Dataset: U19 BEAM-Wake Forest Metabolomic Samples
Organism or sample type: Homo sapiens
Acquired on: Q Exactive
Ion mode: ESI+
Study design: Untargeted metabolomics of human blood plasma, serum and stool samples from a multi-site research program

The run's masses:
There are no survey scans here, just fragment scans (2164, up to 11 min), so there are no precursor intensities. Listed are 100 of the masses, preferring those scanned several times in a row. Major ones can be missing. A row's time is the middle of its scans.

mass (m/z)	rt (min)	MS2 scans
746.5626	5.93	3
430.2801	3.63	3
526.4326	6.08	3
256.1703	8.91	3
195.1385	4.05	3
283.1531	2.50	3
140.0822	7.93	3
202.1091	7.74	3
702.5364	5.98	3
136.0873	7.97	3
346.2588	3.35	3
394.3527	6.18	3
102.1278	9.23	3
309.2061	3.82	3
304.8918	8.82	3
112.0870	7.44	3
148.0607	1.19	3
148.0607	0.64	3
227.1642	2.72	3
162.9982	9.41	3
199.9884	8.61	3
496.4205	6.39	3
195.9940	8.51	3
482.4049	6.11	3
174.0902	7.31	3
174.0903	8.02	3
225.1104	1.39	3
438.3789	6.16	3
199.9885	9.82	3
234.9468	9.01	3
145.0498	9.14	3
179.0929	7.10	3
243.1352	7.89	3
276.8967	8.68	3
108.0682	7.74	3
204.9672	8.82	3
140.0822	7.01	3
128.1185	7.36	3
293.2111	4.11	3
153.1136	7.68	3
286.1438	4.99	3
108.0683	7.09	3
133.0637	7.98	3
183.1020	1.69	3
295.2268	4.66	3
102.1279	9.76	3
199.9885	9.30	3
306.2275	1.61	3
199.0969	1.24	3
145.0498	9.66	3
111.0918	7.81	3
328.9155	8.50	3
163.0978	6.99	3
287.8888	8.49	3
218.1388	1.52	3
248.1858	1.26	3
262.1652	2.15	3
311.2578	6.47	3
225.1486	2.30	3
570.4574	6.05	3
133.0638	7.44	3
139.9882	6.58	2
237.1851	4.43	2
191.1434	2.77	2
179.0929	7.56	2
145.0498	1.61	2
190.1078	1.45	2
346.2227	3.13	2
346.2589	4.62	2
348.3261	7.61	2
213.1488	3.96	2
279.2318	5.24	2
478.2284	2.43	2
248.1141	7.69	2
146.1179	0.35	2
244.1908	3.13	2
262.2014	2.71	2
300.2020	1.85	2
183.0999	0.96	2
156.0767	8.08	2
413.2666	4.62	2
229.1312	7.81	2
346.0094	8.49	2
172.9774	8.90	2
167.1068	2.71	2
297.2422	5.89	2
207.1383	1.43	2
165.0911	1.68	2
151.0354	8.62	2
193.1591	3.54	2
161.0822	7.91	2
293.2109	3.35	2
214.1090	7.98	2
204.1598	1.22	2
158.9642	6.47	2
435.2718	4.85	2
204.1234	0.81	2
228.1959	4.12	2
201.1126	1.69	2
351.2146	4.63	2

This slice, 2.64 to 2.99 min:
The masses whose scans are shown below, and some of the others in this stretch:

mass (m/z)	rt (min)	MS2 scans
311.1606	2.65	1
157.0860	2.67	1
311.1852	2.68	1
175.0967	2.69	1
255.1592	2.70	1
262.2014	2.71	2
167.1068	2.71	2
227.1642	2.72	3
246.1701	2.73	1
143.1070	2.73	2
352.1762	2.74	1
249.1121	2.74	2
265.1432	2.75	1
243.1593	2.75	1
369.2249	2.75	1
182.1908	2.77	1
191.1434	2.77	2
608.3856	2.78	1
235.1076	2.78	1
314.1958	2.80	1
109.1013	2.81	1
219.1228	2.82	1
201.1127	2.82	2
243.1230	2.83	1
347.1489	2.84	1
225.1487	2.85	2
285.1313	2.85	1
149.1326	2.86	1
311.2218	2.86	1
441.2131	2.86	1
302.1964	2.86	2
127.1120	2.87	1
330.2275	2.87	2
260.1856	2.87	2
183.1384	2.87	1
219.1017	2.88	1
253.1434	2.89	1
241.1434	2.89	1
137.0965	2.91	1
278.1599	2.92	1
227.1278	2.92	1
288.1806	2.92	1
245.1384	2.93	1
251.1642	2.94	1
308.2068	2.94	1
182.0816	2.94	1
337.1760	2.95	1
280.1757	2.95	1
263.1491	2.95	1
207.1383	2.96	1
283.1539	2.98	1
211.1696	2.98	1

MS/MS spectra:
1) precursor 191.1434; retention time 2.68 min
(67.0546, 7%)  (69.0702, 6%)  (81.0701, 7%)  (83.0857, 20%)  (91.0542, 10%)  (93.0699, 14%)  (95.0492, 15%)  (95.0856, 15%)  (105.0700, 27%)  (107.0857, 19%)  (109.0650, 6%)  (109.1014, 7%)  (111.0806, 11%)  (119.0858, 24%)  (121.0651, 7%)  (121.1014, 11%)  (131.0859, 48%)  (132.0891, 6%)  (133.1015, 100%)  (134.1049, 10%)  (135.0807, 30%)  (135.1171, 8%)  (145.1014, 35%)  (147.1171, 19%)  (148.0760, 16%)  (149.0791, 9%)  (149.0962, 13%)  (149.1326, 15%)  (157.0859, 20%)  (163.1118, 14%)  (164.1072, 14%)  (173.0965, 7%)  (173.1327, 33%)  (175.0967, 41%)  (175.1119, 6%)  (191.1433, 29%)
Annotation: Composition C13H19O+; not identified further.
Peak formulas, by exact mass:
- 191.1433: precursor
- 175.1119: C12H15O+ loss of CH4
- 173.1327: C13H17+ loss of H2O
- 163.1118: C11H15O+ loss of C2H4
- 149.1326: C11H17+ loss of C2H2O
- 149.0962: C10H13O+ loss of C3H6
- 147.1171: C11H15+ loss of C2H4O
- 145.1014: C11H13+ loss of C2H6O
- 135.1171: C10H15+ loss of C3H4O
- 135.0807: C9H11O+ loss of C4H8
- 133.1015: C10H13+ loss of C3H6O
- 131.0859: C10H11+ loss of C3H8O
- 121.1014: C9H13+ loss of C4H6O
- 121.0651: C8H9O+ loss of C5H10
- 119.0858: C9H11+ loss of C4H8O
- 111.0806: C7H11O+ loss of C6H8
- 109.1014: C8H13+ loss of C5H6O
- 109.0650: C7H9O+ loss of C6H10
- 107.0857: C8H11+ loss of C5H8O
- 105.0700: C8H9+ loss of C5H10O
- 95.0856: C7H11+ loss of C6H8O
- 95.0492: C6H7O+ loss of C7H12
- 93.0699: C7H9+ loss of C6H10O
- 91.0542: C7H7+
- 83.0857: C6H11+
- 81.0701: C6H9+
- 69.0702: C5H9+
- 67.0546: C5H7+

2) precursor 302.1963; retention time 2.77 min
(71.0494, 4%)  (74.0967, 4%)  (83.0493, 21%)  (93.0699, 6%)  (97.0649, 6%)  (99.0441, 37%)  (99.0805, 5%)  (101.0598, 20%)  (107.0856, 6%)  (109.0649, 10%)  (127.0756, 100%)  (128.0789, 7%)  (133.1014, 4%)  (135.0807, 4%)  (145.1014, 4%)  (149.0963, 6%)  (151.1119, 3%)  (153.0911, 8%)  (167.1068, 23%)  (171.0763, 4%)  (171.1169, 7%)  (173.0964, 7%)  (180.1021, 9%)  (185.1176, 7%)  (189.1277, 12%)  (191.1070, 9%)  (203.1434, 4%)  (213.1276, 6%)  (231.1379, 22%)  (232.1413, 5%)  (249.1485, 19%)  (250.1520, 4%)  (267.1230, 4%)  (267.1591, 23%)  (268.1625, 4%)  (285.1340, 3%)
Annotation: Likely formula C15H24O5 ([M+NH4]+, ion C15H28NO5+).
Peak formulas, by exact mass:
- 267.1591: C15H23O4+ loss of H2O + NH3
- 249.1485: C15H21O3+ loss of 2 H2O + NH3
- 231.1379: C15H19O2+
- 213.1276: C15H17O+
- 191.1070: C12H15O2+
- 189.1277: C13H17O+
- 185.1176: C10H17O3+
- 173.0964: C12H13O+
- 171.1169: C13H15+
- 167.1068: C10H15O2+
- 153.0911: C9H13O2+
- 149.0963: C10H13O+
- 135.0807: C9H11O+
- 127.0756: C7H11O2+
- 109.0649: C7H9O+
- 107.0856: C8H11+
- 101.0598: C5H9O2+
- 99.0805: C6H11O+
- 99.0441: C5H7O2+
- 97.0649: C6H9O+
- 93.0699: C7H9+
- 83.0493: C5H7O+
- 71.0494: C4H7O+
Candidates for C15H24O5 [M+NH4]+, with the chance of each:
- 14-hydroxypentadecane-2,5,8,11-tetrone, CC(=O)CCC(=O)CCC(=O)CCC(=O)CCC(C)O, p=15%
- other, p=85%

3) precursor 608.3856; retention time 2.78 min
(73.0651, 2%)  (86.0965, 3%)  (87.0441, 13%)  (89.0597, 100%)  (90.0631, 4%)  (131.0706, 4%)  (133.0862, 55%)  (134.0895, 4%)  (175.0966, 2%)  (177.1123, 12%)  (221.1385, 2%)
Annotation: Formula C26H54O14, ion [M+NH4]+. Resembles HO-PEG13-OH (OCCOCCOCCOCCOCCOCCOCCOCCOCCOCCOCCOCCOCCO) but not peak for peak; possibly an isomer.
Peak formulas, by exact mass:
- 221.1385: C10H21O5+
- 177.1123: C8H17O4+
- 133.0862: C6H13O3+
- 89.0597: C4H9O2+
- 87.0441: C4H7O2+
- 73.0651: C4H9O+

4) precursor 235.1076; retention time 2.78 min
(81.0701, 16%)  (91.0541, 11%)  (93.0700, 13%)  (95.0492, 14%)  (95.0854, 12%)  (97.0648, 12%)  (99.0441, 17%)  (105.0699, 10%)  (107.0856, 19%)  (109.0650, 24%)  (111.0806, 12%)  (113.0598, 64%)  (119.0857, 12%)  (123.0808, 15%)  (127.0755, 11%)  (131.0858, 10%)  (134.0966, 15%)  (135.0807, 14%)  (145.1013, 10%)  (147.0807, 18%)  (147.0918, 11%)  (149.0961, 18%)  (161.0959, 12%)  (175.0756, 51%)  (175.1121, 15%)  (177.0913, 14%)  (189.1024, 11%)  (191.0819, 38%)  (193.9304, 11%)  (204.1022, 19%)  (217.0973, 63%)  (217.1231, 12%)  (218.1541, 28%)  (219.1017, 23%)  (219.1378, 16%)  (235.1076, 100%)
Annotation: Composition C12H15N2O3+; not identified further.
Peak formulas, by exact mass:
- 235.1076: precursor
- 217.0973: C12H13N2O2+ loss of H2O
- 191.0819: C10H11N2O2+ loss of C2H4O
- 189.1024: C11H13N2O+ loss of CH2O2
- 177.0913: C11H13O2+ loss of CH2N2O
- 175.0756: C11H11O2+ loss of CH4N2O
- 161.0959: C11H13O+ loss of CH2N2O2
- 149.0961: C10H13O+ loss of C2H2N2O2
- 147.0918: C9H11N2+ loss of C3H4O3
- 147.0807: C10H11O+ loss of C2H4N2O2
- 145.1013: C11H13+ loss of CH2N2O3
- 135.0807: C9H11O+
- 134.0966: C9H12N+
- 131.0858: C10H11+
- 127.0755: C7H11O2+
- 123.0808: C8H11O+
- 119.0857: C9H11+
- 113.0598: C6H9O2+
- 111.0806: C7H11O+
- 109.0650: C7H9O+
- 107.0856: C8H11+
- 105.0699: C8H9+
- 99.0441: C5H7O2+
- 97.0648: C6H9O+
- 95.0854: C7H11+
- 95.0492: C6H7O+
- 93.0700: C7H9+
- 91.0541: C7H7+
- 81.0701: C6H9+

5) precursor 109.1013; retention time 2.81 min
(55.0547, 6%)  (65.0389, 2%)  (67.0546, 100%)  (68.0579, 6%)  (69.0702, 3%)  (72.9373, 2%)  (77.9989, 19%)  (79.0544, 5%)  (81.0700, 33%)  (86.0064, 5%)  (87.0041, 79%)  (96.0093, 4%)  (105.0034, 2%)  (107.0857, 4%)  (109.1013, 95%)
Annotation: Composition C8H13+; not identified further. Possibly formed in the source.
Peak formulas, by exact mass:
- 109.1013: precursor
- 81.0700: C6H9+ loss of C2H4
- 79.0544: C6H7+ loss of C2H6
- 67.0546: C5H7+ loss of C3H6
- 55.0547: C4H7+ loss of C4H6

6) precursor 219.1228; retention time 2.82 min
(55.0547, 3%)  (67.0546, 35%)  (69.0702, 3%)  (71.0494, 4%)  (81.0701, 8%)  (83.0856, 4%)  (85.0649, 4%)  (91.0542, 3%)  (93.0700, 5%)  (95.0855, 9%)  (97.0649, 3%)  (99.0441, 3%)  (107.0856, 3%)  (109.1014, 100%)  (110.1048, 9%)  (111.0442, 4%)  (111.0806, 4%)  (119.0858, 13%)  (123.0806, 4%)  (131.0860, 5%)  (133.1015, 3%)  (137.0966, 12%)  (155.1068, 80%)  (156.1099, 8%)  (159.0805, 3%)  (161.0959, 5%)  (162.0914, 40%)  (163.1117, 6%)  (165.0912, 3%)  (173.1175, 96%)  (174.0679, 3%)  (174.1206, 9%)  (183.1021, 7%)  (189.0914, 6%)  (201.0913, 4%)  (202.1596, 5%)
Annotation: Likely formula C10H18O5 ([M+H]+, ion C10H19O5+).
Peak formulas, by exact mass:
- 183.1021: C10H15O3+ loss of 2 H2O
- 173.1175: C9H17O3+ loss of CH2O2
- 155.1068: C9H15O2+ loss of CH2O2 + H2O
- 137.0966: C9H13O+
- 123.0806: C8H11O+
- 119.0858: C9H11+
- 109.1014: C8H13+
- 95.0855: C7H11+
- 93.0700: C7H9+
- 81.0701: C6H9+
- 71.0494: C4H7O+
- 67.0546: C5H7+
Candidates for C10H18O5 [M+H]+, with the chance of each:
- 2-Hydroxydecanedioic acid, O=C(O)CCCCCCCC(O)C(=O)O, p=44%
- other, p=56%

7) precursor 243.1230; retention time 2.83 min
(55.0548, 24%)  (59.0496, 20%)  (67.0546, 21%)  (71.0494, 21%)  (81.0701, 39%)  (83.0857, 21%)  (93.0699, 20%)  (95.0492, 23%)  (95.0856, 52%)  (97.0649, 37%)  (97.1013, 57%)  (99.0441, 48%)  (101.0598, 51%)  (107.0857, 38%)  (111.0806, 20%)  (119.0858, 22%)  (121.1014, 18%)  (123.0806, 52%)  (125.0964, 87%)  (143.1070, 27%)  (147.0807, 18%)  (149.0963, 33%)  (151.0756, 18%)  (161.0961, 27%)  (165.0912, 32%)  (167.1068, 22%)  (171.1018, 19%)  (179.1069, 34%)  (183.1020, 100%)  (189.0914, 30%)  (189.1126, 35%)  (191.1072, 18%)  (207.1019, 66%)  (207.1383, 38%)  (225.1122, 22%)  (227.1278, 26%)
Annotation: Composition C12H19O5+; not identified further.
Peak formulas, by exact mass:
- 225.1122: C12H17O4+ loss of H2O
- 207.1019: C12H15O3+ loss of 2 H2O
- 189.1126: C9H17O4+ loss of C3H2O
- 189.0914: C12H13O2+ loss of 3 H2O
- 183.1020: C10H15O3+ loss of C2H4O2
- 179.1069: C11H15O2+ loss of CH2O2 + H2O
- 171.1018: C9H15O3+ loss of C3H4O2
- 167.1068: C10H15O2+ loss of C2H4O3
- 165.0912: C10H13O2+ loss of C2H6O3
- 161.0961: C11H13O+
- 151.0756: C9H11O2+ loss of C3H8O3
- 149.0963: C10H13O+ loss of C2H6O4
- 147.0807: C10H11O+
- 143.1070: C8H15O2+
- 125.0964: C8H13O+
- 123.0806: C8H11O+
- 121.1014: C9H13+
- 119.0858: C9H11+
- 111.0806: C7H11O+
- 107.0857: C8H11+
- 101.0598: C5H9O2+
- 99.0441: C5H7O2+
- 97.1013: C7H13+
- 97.0649: C6H9O+
- 95.0856: C7H11+
- 95.0492: C6H7O+
- 93.0699: C7H9+
- 83.0857: C6H11+
- 81.0701: C6H9+
- 71.0494: C4H7O+
- 67.0546: C5H7+
- 59.0496: C3H7O+
- 55.0548: C4H7+

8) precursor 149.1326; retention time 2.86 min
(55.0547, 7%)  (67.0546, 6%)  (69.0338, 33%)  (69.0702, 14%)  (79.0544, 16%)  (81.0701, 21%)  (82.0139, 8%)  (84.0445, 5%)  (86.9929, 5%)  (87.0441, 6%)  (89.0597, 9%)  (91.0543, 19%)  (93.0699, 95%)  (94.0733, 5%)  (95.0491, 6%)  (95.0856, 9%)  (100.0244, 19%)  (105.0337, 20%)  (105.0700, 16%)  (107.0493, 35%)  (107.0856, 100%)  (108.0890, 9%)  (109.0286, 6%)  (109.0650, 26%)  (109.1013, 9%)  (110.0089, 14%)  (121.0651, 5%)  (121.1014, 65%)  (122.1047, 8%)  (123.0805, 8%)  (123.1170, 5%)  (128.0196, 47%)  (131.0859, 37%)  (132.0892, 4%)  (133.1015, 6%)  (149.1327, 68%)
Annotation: Composition C11H17+; not identified further.
Peak formulas, by exact mass:
- 149.1327: precursor
- 133.1015: C10H13+ loss of CH4
- 123.1170: C9H15+ loss of C2H2
- 121.1014: C9H13+ loss of C2H4
- 109.1013: C8H13+ loss of C3H4
- 107.0856: C8H11+ loss of C3H6
- 105.0700: C8H9+ loss of C3H8
- 95.0856: C7H11+ loss of C4H6
- 93.0699: C7H9+ loss of C4H8
- 91.0543: C7H7+ loss of C4H10
- 81.0701: C6H9+ loss of C5H8
- 79.0544: C6H7+ loss of C5H10
- 69.0702: C5H9+ loss of C6H8
- 67.0546: C5H7+ loss of C6H10
- 55.0547: C4H7+ loss of C7H10

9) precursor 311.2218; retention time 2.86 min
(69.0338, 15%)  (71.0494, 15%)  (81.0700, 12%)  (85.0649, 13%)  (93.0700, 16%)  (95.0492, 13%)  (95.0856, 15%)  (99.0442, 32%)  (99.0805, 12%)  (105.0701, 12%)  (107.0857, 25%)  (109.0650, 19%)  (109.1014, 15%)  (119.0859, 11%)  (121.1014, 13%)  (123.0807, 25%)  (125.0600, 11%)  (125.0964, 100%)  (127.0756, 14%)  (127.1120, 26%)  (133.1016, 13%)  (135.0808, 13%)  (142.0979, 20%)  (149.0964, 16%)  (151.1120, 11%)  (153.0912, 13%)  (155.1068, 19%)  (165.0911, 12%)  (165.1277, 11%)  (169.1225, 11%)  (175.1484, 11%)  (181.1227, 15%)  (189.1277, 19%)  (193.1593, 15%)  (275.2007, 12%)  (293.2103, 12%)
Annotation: Composition C18H31O4+; not identified further.
Peak formulas, by exact mass:
- 275.2007: C18H27O2+ loss of 2 H2O
- 193.1593: C13H21O+
- 181.1227: C11H17O2+
- 175.1484: C13H19+
- 169.1225: C10H17O2+
- 165.1277: C11H17O+
- 165.0911: C10H13O2+
- 155.1068: C9H15O2+
- 153.0912: C9H13O2+
- 151.1120: C10H15O+
- 149.0964: C10H13O+
- 135.0808: C9H11O+
- 133.1016: C10H13+
- 127.1120: C8H15O+
- 127.0756: C7H11O2+
- 125.0964: C8H13O+
- 125.0600: C7H9O2+
- 123.0807: C8H11O+
- 121.1014: C9H13+
- 119.0859: C9H11+
- 109.1014: C8H13+
- 109.0650: C7H9O+
- 107.0857: C8H11+
- 105.0701: C8H9+
- 99.0805: C6H11O+
- 99.0442: C5H7O2+
- 95.0856: C7H11+
- 95.0492: C6H7O+
- 93.0700: C7H9+
- 85.0649: C5H9O+
- 81.0700: C6H9+
- 71.0494: C4H7O+
- 69.0338: C4H5O+

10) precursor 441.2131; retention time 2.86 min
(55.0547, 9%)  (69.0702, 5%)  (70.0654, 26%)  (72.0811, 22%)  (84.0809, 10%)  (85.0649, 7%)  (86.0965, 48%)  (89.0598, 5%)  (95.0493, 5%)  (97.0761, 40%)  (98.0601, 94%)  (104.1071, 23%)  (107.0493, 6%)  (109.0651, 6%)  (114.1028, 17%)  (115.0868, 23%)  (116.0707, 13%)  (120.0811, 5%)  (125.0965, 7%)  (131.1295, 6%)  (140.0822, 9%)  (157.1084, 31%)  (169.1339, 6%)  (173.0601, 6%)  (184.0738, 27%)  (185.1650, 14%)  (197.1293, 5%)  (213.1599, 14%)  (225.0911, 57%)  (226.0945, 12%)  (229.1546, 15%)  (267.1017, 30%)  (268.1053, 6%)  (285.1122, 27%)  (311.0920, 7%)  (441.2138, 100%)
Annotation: Likely formula C23H28N4O5 ([M+H]+, ion C23H29N4O5+).
Peak formulas, by exact mass:
- 441.2138: precursor
- 311.0920: C18H15O5+
- 285.1122: C17H17O4+
- 267.1017: C17H15O3+
- 229.1546: C11H21N2O3+
- 225.0911: C15H13O2+
- 213.1599: C11H21N2O2+
- 197.1293: C10H17N2O2+
- 185.1650: C10H21N2O+
- 173.0601: C11H9O2+
- 169.1339: C9H17N2O+
- 157.1084: C6H13N4O+
- 140.0822: C6H10N3O+
- 131.1295: C5H15N4+
- 125.0965: C8H13O+
- 120.0811: C8H10N+
- 116.0707: C5H10NO2+
- 115.0868: C5H11N2O+
- 114.1028: C5H12N3+
- 109.0651: C7H9O+
- 107.0493: C7H7O+
- 104.1071: C5H14NO+
- 98.0601: C5H8NO+
- 97.0761: C5H9N2+
- 95.0493: C6H7O+
- 86.0965: C5H12N+
- 85.0649: C5H9O+
- 84.0809: C5H10N+
- 72.0811: C4H10N+
- 70.0654: C4H8N+
- 69.0702: C5H9+
- 55.0547: C4H7+
Candidates for C23H28N4O5 [M+H]+, with the chance of each:
- N=C(N)NCCCCNC(=O)C1c2cc(CCC(=O)O)ccc2OC1c1ccc(O)cc1 (in silico), p=13%
- N=C(N)NCCCCNC(=O)C1C(c2ccc(O)cc2)C(C(=O)O)C1c1ccc(O)cc1 (in silico), p=3%
- other, p=84%

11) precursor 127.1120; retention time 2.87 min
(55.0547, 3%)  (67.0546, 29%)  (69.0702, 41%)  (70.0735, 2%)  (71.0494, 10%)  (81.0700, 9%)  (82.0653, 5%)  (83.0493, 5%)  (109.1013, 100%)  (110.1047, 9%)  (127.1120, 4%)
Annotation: Composition C8H15O+; not identified further.
Peak formulas, by exact mass:
- 127.1120: precursor
- 109.1013: C8H13+ loss of H2O
- 83.0493: C5H7O+ loss of C3H8
- 81.0700: C6H9+ loss of C2H6O
- 71.0494: C4H7O+ loss of C4H8
- 69.0702: C5H9+ loss of C3H6O
- 67.0546: C5H7+ loss of C3H8O

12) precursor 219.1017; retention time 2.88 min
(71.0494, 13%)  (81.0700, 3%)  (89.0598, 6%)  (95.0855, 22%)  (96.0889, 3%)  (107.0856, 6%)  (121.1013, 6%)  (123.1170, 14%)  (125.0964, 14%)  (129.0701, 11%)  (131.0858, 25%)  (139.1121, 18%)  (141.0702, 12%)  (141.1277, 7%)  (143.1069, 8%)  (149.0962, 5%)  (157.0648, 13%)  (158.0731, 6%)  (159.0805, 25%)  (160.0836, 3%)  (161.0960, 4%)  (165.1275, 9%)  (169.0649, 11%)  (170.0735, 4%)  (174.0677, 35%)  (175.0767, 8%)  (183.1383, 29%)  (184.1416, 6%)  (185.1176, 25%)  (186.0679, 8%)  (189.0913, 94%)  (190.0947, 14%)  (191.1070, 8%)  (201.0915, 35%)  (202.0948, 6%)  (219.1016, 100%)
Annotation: Composition C13H15O3+; not identified further.
Peak formulas, by exact mass:
- 219.1016: precursor
- 201.0915: C13H13O2+ loss of H2O
- 191.1070: C12H15O2+ loss of CO
- 189.0913: C12H13O2+ loss of CH2O
- 174.0677: C11H10O2+•
- 169.0649: C12H9O+
- 161.0960: C11H13O+ loss of C2H2O2
- 159.0805: C11H11O+ loss of C2H4O2
- 157.0648: C11H9O+ loss of C2H6O2
- 149.0962: C10H13O+ loss of C3H2O2
- 141.0702: C11H9+ loss of C2H6O3
- 131.0858: C10H11+ loss of C3H4O3
- 129.0701: C10H9+ loss of C3H6O3
- 121.1013: C9H13+ loss of C4H2O3
- 107.0856: C8H11+
- 95.0855: C7H11+
- 71.0494: C4H7O+

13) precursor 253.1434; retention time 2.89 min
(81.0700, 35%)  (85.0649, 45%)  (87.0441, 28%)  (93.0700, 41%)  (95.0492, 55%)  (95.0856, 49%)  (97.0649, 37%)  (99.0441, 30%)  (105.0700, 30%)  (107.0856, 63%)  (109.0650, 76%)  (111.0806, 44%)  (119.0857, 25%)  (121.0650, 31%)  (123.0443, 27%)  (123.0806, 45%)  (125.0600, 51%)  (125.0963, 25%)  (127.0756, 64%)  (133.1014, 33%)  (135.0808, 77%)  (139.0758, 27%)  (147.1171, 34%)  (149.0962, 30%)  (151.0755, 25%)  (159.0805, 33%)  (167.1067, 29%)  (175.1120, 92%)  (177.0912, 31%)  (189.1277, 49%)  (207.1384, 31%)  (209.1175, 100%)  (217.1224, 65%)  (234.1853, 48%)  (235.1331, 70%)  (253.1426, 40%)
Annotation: Ion formula probably C14H21O4+.
Peak formulas, by exact mass:
- 253.1426: precursor
- 235.1331: C14H19O3+ loss of H2O
- 217.1224: C14H17O2+ loss of 2 H2O
- 209.1175: C12H17O3+ loss of C2H4O
- 207.1384: C13H19O2+ loss of CH2O2
- 189.1277: C13H17O+ loss of CH2O2 + H2O
- 177.0912: C11H13O2+ loss of C3H8O2
- 175.1120: C12H15O+ loss of C2H6O3
- 167.1067: C10H15O2+ loss of C4H6O2
- 159.0805: C11H11O+
- 151.0755: C9H11O2+
- 149.0962: C10H13O+
- 147.1171: C11H15+
- 139.0758: C8H11O2+
- 135.0808: C9H11O+
- 133.1014: C10H13+
- 127.0756: C7H11O2+
- 125.0963: C8H13O+
- 125.0600: C7H9O2+
- 123.0806: C8H11O+
- 123.0443: C7H7O2+
- 121.0650: C8H9O+
- 119.0857: C9H11+
- 111.0806: C7H11O+
- 109.0650: C7H9O+
- 107.0856: C8H11+
- 105.0700: C8H9+
- 99.0441: C5H7O2+
- 97.0649: C6H9O+
- 95.0856: C7H11+
- 95.0492: C6H7O+
- 93.0700: C7H9+
- 87.0441: C4H7O2+
- 85.0649: C5H9O+
- 81.0700: C6H9+

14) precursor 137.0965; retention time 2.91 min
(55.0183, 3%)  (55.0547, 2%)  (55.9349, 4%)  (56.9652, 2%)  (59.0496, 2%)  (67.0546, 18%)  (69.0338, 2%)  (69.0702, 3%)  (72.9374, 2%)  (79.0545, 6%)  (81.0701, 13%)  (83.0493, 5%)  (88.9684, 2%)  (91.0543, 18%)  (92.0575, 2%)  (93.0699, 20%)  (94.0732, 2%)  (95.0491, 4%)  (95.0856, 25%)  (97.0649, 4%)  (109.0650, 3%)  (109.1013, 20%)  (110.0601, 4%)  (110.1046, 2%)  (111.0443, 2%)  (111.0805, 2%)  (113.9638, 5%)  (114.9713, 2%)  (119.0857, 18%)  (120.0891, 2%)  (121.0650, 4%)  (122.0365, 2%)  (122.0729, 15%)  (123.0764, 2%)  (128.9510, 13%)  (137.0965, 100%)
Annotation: Composition C9H13O+; not identified further.
Peak formulas, by exact mass:
- 137.0965: precursor
- 122.0729: C8H10O+•
- 121.0650: C8H9O+ loss of CH4
- 119.0857: C9H11+ loss of H2O
- 111.0805: C7H11O+ loss of C2H2
- 109.1013: C8H13+ loss of CO
- 109.0650: C7H9O+ loss of C2H4
- 97.0649: C6H9O+ loss of C3H4
- 95.0856: C7H11+ loss of C2H2O
- 95.0491: C6H7O+ loss of C3H6
- 93.0699: C7H9+ loss of C2H4O
- 91.0543: C7H7+ loss of C2H6O
- 83.0493: C5H7O+ loss of C4H6
- 81.0701: C6H9+ loss of C3H4O
- 79.0545: C6H7+ loss of C3H6O
- 69.0702: C5H9+ loss of C4H4O
- 69.0338: C4H5O+ loss of C5H8
- 67.0546: C5H7+ loss of C4H6O
- 59.0496: C3H7O+ loss of C6H6
- 55.0547: C4H7+ loss of C5H6O
- 55.0183: C3H3O+ loss of C6H10

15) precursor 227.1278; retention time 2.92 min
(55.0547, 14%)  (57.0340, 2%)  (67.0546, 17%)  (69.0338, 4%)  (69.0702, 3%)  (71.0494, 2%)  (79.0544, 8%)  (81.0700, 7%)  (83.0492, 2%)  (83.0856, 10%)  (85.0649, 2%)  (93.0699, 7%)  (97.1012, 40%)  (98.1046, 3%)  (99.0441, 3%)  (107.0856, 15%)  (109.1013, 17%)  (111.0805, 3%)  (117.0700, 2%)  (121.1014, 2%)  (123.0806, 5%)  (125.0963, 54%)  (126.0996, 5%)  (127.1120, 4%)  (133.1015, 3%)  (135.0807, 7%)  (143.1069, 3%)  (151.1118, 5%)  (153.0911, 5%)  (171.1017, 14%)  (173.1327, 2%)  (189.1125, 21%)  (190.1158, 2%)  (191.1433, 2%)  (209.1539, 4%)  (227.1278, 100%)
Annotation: Composition C12H19O4+; not identified further.
Peak formulas, by exact mass:
- 227.1278: precursor
- 189.1125: C9H17O4+ loss of C3H2
- 171.1017: C9H15O3+ loss of C3H4O
- 153.0911: C9H13O2+ loss of C3H6O2
- 151.1118: C10H15O+ loss of C2H4O3
- 143.1069: C8H15O2+ loss of C4H4O2
- 135.0807: C9H11O+ loss of C3H8O3
- 133.1015: C10H13+ loss of C2H6O4
- 127.1120: C8H15O+
- 125.0963: C8H13O+
- 123.0806: C8H11O+
- 117.0700: C9H9+
- 111.0805: C7H11O+
- 109.1013: C8H13+
- 107.0856: C8H11+
- 99.0441: C5H7O2+
- 97.1012: C7H13+
- 93.0699: C7H9+
- 83.0856: C6H11+
- 83.0492: C5H7O+
- 81.0700: C6H9+
- 79.0544: C6H7+
- 71.0494: C4H7O+
- 69.0702: C5H9+
- 69.0338: C4H5O+
- 67.0546: C5H7+
- 55.0547: C4H7+

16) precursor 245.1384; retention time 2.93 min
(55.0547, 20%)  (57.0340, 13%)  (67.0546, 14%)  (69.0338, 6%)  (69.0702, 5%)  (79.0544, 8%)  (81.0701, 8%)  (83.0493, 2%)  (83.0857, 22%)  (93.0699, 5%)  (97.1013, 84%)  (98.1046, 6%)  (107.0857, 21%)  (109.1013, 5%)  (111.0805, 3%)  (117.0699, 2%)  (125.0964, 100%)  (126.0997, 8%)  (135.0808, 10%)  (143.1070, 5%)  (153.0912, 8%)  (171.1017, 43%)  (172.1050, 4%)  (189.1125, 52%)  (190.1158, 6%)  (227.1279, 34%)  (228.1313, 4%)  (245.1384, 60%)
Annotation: Composition C12H21O5+; not identified further.
Peak formulas, by exact mass:
- 245.1384: precursor
- 227.1279: C12H19O4+ loss of H2O
- 189.1125: C9H17O4+ loss of C3H4O
- 171.1017: C9H15O3+ loss of C3H6O2
- 153.0912: C9H13O2+ loss of C3H8O3
- 143.1070: C8H15O2+
- 135.0808: C9H11O+
- 125.0964: C8H13O+
- 109.1013: C8H13+
- 107.0857: C8H11+
- 97.1013: C7H13+
- 93.0699: C7H9+
- 83.0857: C6H11+
- 81.0701: C6H9+
- 79.0544: C6H7+
- 69.0702: C5H9+
- 69.0338: C4H5O+
- 67.0546: C5H7+
- 57.0340: C3H5O+
- 55.0547: C4H7+

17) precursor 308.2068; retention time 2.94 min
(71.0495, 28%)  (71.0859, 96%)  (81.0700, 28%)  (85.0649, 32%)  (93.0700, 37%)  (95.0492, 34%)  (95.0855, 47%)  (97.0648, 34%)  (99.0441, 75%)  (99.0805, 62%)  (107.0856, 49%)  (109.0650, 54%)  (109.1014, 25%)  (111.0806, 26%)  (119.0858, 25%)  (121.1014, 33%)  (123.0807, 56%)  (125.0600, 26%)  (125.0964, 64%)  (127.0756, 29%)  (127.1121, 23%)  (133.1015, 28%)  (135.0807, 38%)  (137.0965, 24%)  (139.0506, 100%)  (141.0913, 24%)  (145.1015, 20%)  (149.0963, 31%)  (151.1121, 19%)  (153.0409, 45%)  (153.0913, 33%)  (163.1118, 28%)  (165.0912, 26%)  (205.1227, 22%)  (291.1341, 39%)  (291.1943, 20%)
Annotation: Likely formula C14H26O6 ([M+NH4]+, ion C14H30NO6+). This scan alone may not settle the call.
Peak formulas, by exact mass:
- 205.1227: C13H17O2+
- 165.0912: C10H13O2+
- 163.1118: C11H15O+
- 153.0913: C9H13O2+
- 151.1121: C10H15O+
- 149.0963: C10H13O+
- 145.1015: C11H13+
- 141.0913: C8H13O2+
- 137.0965: C9H13O+
- 135.0807: C9H11O+
- 133.1015: C10H13+
- 127.1121: C8H15O+
- 127.0756: C7H11O2+
- 125.0964: C8H13O+
- 125.0600: C7H9O2+
- 123.0807: C8H11O+
- 121.1014: C9H13+
- 119.0858: C9H11+
- 111.0806: C7H11O+
- 109.1014: C8H13+
- 109.0650: C7H9O+
- 107.0856: C8H11+
- 99.0805: C6H11O+
- 99.0441: C5H7O2+
- 97.0648: C6H9O+
- 95.0855: C7H11+
- 95.0492: C6H7O+
- 93.0700: C7H9+
- 85.0649: C5H9O+
- 81.0700: C6H9+
- 71.0859: C5H11+
- 71.0495: C4H7O+

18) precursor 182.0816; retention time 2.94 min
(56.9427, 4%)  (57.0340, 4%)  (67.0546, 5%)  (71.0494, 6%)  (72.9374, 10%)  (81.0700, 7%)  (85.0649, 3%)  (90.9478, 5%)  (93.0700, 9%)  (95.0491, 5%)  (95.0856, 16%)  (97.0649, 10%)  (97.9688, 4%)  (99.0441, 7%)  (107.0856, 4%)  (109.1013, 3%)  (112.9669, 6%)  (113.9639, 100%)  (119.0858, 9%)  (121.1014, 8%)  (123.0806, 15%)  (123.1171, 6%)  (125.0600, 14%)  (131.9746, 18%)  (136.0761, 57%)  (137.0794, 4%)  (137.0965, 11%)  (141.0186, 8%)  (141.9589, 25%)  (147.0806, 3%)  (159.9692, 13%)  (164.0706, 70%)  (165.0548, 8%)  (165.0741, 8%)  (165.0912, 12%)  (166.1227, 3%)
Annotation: Likely formula C9H11NO3 ([M+H]+, ion C9H12NO3+).
Peak formulas, by exact mass:
- 165.0548: C9H9O3+ loss of NH3
- 164.0706: C9H10NO2+ loss of H2O
- 136.0761: C8H10NO+ loss of CH2O2
- 125.0600: C7H9O2+ loss of C2H3NO
- 123.0806: C8H11O+ loss of CHNO2
- 107.0856: C8H11+ loss of CHNO3
- 99.0441: C5H7O2+ loss of C4H5NO
- 97.0649: C6H9O+ loss of C3H3NO2
- 95.0856: C7H11+ loss of C2HNO3
- 95.0491: C6H7O+ loss of C3H5NO2
- 93.0700: C7H9+ loss of C2H3NO3
- 81.0700: C6H9+
- 71.0494: C4H7O+
- 67.0546: C5H7+
- 57.0340: C3H5O+

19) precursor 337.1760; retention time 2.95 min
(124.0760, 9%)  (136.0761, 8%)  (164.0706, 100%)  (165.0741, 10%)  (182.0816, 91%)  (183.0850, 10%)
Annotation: Likely formula C17H24N2O5 ([M+H]+, ion C17H25N2O5+). This scan alone may not settle the call.
Peak formulas, by exact mass:
- 182.0816: C9H12NO3+
- 164.0706: C9H10NO2+
- 136.0761: C8H10NO+
- 124.0760: C7H10NO+

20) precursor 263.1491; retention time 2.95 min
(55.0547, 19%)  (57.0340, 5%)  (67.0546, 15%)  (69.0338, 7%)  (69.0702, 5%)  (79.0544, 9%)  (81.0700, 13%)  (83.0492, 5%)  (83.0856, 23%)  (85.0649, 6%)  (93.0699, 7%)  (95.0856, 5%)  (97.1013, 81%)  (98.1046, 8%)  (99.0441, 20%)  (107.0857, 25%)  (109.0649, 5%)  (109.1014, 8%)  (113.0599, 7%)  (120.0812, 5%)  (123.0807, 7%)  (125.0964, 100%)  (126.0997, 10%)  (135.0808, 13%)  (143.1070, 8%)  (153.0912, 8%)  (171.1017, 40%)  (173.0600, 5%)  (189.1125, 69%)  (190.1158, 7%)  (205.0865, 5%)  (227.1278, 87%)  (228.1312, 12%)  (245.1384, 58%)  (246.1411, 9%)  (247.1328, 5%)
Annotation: [M+H]+ of C12H22O6. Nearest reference: MG 9:1;O2; the fit is partial. Class: monoacylglycerol.
Peak formulas, by exact mass:
- 245.1384: C12H21O5+ loss of H2O
- 227.1278: C12H19O4+ loss of 2 H2O
- 189.1125: C9H17O4+ loss of C3H6O2
- 171.1017: C9H15O3+ loss of C3H8O3
- 153.0912: C9H13O2+
- 143.1070: C8H15O2+
- 135.0808: C9H11O+
- 125.0964: C8H13O+
- 109.1014: C8H13+
- 107.0857: C8H11+
- 97.1013: C7H13+
- 95.0856: C7H11+
- 93.0699: C7H9+
- 83.0856: C6H11+
- 83.0492: C5H7O+
- 81.0700: C6H9+
- 79.0544: C6H7+
- 69.0702: C5H9+
- 69.0338: C4H5O+
- 67.0546: C5H7+
- 57.0340: C3H5O+
- 55.0547: C4H7+

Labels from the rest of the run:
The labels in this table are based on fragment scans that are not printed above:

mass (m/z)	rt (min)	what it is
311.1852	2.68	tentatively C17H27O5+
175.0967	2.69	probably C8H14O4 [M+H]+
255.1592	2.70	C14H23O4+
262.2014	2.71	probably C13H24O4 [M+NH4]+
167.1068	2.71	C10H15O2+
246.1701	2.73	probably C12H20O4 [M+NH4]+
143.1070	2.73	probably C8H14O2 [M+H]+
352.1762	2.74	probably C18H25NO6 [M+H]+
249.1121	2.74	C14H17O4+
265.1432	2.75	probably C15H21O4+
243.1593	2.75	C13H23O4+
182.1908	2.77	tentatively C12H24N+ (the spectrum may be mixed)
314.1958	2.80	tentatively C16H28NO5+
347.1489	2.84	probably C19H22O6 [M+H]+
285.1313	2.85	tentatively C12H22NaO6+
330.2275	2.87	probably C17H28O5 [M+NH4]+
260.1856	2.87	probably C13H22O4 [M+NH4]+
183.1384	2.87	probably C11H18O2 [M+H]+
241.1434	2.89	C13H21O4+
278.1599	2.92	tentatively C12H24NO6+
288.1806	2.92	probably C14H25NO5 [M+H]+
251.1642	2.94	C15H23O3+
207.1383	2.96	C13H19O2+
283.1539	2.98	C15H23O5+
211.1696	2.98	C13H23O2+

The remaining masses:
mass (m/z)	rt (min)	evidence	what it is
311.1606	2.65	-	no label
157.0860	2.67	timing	probably [M+H-H2O]+ of the molecule that gives 175.0967 (C8H14O4)
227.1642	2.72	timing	probably [M+H-H2O]+ of the molecule that gives 262.2014 (C13H24O4)
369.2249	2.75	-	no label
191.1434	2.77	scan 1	C13H19O+
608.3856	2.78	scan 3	tentatively HO-PEG13-OH or an isomer, C26H54O14 [M+NH4]+, usually a lab contaminant
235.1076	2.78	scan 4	C12H15N2O3+
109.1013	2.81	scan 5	C8H13+
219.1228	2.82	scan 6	probably C10H18O5 [M+H]+
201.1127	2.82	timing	probably [M+H-H2O]+ of the molecule that gives 219.1228 (C10H18O5)
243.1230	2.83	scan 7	C12H19O5+
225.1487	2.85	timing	probably [M+H-H2O]+ of the molecule that gives 260.1856 (C13H22O4)
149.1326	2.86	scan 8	C11H17+
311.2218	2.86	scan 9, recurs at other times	C18H31O4+ (perhaps background, or a peak's tail)
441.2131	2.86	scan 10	probably C23H28N4O5 [M+H]+
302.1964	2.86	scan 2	probably C15H24O5 [M+NH4]+
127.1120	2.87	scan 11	C8H15O+
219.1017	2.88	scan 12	C13H15O3+
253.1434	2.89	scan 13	tentatively C14H21O4+
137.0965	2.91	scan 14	C9H13O+
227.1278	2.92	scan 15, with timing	probably [M+H-2H2O]+ of the molecule that gives 263.1491 (tentatively MG 9:1;O2 or an isomer)
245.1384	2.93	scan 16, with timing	probably [M+H-H2O]+ of the molecule that gives 263.1491 (tentatively MG 9:1;O2 or an isomer)
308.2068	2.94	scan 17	probably C14H26O6 [M+NH4]+
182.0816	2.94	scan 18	probably C9H11NO3 [M+H]+
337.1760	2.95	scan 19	probably C17H24N2O5 [M+H]+
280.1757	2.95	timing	probably [M+NH4]+ of the molecule that gives 263.1491 (tentatively MG 9:1;O2 or an isomer)
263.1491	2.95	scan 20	tentatively MG 9:1;O2 or an isomer, C12H22O6 [M+H]+

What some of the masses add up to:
- At 2.69 min, 2 masses probably come from one molecule, C8H14O4: 175.0967 [M+H]+ and 157.0860 [M+H-H2O]+.
- At 2.71 min, 2 masses probably come from one molecule, C13H24O4: 262.2014 [M+NH4]+ and 227.1642 [M+H-H2O]+.
- At 2.82 min, 2 masses probably come from one molecule, C10H18O5: 219.1228 [M+H]+ and 201.1127 [M+H-H2O]+.
- At 2.87 min, 2 masses probably come from one molecule, C13H22O4: 260.1856 [M+NH4]+ and 225.1487 [M+H-H2O]+.
- At 2.95 min, 4 masses probably come from one molecule, tentatively MG 9:1;O2 or an isomer (C12H22O6): 263.1491 [M+H]+, 280.1757 [M+NH4]+, 245.1384 [M+H-H2O]+ and 227.1278 [M+H-2H2O]+.